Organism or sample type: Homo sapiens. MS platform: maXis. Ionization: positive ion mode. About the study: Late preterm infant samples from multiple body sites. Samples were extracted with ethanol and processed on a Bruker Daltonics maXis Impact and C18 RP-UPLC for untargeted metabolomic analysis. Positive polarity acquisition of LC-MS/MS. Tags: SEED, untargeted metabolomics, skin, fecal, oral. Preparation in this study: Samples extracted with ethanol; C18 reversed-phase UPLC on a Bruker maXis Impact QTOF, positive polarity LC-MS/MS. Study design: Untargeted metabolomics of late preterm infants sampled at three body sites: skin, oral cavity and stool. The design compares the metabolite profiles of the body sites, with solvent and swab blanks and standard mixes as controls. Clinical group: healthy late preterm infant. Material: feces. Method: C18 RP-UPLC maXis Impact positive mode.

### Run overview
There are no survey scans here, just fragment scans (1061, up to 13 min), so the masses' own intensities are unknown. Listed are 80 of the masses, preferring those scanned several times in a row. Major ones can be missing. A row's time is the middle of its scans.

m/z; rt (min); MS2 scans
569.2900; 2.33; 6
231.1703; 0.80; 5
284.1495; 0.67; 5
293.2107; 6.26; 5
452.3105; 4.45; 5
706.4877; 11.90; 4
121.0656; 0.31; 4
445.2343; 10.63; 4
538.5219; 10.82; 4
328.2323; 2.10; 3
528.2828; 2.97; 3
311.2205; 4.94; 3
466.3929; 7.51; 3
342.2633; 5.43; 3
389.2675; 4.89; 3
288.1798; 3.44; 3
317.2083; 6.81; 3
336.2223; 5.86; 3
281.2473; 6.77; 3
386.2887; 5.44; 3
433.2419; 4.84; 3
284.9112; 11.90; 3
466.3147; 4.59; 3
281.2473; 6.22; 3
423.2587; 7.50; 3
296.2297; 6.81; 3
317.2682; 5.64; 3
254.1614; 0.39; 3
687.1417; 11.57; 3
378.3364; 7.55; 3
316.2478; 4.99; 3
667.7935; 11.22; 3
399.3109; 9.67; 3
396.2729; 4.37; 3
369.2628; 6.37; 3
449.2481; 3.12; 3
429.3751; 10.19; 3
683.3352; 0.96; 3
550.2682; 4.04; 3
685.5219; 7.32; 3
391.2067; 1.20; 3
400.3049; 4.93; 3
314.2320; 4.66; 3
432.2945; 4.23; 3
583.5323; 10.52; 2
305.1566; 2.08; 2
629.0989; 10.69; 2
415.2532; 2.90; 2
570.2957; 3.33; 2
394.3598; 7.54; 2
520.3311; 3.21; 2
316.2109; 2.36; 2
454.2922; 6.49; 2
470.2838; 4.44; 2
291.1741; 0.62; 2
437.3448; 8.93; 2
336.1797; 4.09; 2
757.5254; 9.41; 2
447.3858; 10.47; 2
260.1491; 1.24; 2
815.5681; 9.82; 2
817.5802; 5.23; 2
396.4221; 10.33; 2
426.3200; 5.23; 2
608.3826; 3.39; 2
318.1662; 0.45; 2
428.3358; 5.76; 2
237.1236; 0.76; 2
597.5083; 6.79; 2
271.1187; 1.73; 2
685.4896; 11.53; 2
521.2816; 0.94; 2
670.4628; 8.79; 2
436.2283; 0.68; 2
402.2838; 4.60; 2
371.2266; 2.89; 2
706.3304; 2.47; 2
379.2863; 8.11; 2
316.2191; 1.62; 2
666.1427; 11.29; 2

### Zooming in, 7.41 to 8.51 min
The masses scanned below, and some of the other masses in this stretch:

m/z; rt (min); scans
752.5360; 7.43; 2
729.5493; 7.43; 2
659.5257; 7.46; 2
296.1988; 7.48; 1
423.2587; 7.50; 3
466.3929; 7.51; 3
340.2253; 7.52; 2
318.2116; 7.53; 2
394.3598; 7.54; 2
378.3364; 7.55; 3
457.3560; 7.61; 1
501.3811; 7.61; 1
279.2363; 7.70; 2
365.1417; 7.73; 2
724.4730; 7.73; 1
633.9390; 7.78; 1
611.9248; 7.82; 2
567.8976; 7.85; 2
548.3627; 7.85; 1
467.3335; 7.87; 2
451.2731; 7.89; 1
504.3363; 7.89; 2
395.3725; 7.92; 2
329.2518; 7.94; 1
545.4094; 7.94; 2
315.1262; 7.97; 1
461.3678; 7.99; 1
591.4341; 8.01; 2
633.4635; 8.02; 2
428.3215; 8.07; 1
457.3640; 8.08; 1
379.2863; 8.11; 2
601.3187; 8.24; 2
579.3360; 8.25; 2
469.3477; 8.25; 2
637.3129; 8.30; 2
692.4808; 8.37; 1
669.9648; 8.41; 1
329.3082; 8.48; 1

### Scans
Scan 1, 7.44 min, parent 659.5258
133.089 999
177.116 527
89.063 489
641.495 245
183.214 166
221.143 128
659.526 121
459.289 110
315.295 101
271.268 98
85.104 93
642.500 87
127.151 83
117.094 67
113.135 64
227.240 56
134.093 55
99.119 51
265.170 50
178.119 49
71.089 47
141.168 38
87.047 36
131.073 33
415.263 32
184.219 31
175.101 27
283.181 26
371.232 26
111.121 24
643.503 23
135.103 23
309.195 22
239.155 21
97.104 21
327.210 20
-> Tentative composition C39H72NaO6+. The call may need more than this one scan. Much of the strong signal is not assigned to this ion.

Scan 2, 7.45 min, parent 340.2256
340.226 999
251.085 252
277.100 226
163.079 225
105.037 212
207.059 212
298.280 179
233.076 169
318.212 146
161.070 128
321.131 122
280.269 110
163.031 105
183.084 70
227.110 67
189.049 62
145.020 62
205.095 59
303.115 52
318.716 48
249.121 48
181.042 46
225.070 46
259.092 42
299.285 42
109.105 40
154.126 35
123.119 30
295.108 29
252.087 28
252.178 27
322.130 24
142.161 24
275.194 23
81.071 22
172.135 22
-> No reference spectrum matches. No formula scored well. Small ions: 81.071 C6H9+.

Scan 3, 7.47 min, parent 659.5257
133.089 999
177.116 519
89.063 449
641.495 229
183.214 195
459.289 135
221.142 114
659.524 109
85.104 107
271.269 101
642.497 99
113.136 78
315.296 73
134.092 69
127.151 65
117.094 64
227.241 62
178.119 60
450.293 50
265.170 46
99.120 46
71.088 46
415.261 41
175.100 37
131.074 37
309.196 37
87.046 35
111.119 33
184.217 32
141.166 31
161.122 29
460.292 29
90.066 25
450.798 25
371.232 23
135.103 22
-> Tentative composition C39H72NaO6+. The call may need more than this one scan. Much of the strong signal is not assigned to this ion.

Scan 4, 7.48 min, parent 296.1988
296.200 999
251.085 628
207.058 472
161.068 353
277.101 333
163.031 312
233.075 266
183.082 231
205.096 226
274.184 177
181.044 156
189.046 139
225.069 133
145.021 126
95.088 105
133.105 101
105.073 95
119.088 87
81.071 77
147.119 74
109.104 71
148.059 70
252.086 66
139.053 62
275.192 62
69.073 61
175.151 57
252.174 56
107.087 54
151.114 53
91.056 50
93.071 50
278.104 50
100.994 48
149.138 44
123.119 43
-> Tentative composition C15H26N3O3+. The call may need more than this one scan. Much of the strong signal is not assigned to this ion.

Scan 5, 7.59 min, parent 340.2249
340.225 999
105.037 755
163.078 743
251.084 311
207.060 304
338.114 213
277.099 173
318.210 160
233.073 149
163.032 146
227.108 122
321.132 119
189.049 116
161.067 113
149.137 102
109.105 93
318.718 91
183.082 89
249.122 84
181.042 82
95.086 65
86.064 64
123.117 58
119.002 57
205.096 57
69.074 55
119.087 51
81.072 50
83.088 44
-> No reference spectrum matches. No formula scored well. Small ions: 123.117 C9H15+, 95.086 C7H11+.

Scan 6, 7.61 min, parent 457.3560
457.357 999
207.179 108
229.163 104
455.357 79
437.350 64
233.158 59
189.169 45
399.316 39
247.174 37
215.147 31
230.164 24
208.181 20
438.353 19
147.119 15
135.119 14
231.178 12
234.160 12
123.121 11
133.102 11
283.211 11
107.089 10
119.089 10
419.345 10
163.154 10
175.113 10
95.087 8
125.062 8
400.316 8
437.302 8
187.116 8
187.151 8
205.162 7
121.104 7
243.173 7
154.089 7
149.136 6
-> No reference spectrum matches. No formula scored well. Precursor loses HF to 437.350. Small ions: 133.102 C10H13+, 95.087 C7H11+.

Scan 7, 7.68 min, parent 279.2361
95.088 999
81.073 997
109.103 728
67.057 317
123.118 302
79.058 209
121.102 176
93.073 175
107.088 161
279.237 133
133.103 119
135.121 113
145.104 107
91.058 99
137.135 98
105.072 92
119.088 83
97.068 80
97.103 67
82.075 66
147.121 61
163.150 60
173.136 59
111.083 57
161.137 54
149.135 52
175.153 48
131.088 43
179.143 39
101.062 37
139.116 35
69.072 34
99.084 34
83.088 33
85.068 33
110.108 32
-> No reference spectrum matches. No formula scored well.

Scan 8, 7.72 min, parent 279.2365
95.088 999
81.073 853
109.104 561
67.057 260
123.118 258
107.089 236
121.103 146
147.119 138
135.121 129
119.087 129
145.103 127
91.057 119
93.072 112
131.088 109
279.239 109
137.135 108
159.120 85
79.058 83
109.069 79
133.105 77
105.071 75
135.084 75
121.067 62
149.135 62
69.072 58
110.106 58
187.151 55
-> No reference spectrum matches. No formula scored well.

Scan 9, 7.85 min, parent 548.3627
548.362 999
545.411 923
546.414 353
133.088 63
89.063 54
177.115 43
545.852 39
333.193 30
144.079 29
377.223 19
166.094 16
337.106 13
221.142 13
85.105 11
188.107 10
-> Tentative composition C24H54NO12+. The call may need more than this one scan. Much of the strong signal is not assigned to this ion.

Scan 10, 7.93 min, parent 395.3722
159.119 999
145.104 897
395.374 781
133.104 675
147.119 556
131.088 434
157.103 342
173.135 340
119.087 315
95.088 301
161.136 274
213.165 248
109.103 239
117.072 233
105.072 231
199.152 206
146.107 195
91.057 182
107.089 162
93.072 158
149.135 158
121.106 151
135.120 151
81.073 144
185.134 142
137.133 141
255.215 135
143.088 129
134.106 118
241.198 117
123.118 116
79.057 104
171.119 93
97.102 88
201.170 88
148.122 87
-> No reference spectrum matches. No formula scored well. Small ions: 171.119 C13H15+, 137.133 C10H17+, 123.118 C9H15+, 97.102 C7H13+.

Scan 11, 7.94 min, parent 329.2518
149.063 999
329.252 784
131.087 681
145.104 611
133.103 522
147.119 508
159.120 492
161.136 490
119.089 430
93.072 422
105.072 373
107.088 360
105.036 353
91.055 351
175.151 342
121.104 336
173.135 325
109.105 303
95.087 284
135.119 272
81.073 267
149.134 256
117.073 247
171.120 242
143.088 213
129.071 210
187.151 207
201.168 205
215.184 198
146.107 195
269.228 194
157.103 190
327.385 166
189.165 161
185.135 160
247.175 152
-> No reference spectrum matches. No formula scored well. Small ions: 129.071 C10H9+, 95.087 C7H11+, 91.055 C7H7+.

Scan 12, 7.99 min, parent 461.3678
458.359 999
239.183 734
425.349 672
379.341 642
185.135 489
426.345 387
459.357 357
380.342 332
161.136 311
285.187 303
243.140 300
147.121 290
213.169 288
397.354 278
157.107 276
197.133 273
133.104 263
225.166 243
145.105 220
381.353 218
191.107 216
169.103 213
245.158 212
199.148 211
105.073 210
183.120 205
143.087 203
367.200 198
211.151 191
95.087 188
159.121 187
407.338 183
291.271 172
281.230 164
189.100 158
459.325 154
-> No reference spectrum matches. No formula scored well. Precursor loses 2 H2O to 425.349, 3 H2O to 407.338, CH2O2 + H2O to 397.354. Small ions: 169.103 C13H13+, 143.087 C11H11+.

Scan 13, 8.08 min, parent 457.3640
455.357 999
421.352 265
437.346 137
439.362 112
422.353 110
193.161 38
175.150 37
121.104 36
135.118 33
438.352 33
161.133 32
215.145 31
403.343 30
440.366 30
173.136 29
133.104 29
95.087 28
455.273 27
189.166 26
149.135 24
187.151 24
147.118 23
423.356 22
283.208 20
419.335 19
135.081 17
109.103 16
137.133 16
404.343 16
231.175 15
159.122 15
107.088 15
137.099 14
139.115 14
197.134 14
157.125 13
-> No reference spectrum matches. Ranked ion formulas (unconfirmed): C30H49O3+ 0.13.

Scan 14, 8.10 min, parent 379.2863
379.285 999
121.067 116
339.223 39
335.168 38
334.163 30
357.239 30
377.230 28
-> Tentative composition C23H39O4+. This scan alone may not settle the call.

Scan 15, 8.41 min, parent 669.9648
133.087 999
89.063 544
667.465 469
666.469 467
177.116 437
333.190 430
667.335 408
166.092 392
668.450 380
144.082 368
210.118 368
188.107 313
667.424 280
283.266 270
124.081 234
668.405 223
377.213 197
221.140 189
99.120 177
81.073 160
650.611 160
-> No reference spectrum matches. No formula scored well. Small ions: 144.082 C10H10N+, 133.087 C6H13O3+.

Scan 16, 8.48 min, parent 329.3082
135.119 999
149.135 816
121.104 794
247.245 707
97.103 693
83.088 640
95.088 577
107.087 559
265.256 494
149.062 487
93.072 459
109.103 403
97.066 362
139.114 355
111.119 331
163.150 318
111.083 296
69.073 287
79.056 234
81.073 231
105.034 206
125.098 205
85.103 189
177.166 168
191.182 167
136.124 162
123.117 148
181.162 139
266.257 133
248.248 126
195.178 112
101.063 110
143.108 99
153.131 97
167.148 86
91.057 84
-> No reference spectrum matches. No formula scored well. Small ions: 143.108 C8H15O2+, 123.117 C9H15+.

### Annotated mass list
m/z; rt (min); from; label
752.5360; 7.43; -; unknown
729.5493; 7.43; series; probably a PEG-type polymer or detergent, in a series with steps of C2H4O
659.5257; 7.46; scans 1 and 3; tentatively C39H72NaO6+ (the spectrum may be mixed)
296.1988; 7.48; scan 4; tentatively C15H26N3O3+ (the spectrum may be mixed)
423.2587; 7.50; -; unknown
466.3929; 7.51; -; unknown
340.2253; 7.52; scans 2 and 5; unknown
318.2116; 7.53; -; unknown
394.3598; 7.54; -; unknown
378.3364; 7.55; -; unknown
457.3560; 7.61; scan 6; unknown
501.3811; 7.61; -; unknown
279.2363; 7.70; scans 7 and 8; unknown
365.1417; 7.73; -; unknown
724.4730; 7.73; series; probably a PEG-type polymer or detergent, in a series with steps of C2H4O
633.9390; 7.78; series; probably a PEG-type polymer or detergent, in a series with steps of C2H4O
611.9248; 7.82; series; probably a PEG-type polymer or detergent, in a series with steps of C2H4O
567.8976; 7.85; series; probably a PEG-type polymer or detergent, in a series with steps of C2H4O
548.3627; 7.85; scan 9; tentatively C24H54NO12+ (the spectrum may be mixed), in a PEG-type series, so probably a contaminant
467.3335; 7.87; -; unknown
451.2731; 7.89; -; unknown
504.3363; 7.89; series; probably a PEG-type polymer or detergent, in a series with steps of C2H4O
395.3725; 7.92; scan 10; unknown
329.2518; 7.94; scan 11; unknown
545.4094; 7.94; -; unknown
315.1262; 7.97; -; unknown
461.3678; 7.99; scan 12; unknown
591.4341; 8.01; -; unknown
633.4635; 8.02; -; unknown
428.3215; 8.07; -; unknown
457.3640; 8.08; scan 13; unknown
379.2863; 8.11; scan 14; tentatively C23H39O4+
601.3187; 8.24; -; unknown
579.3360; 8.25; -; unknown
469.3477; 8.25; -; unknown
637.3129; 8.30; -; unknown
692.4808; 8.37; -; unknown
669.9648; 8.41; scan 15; unknown
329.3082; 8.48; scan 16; unknown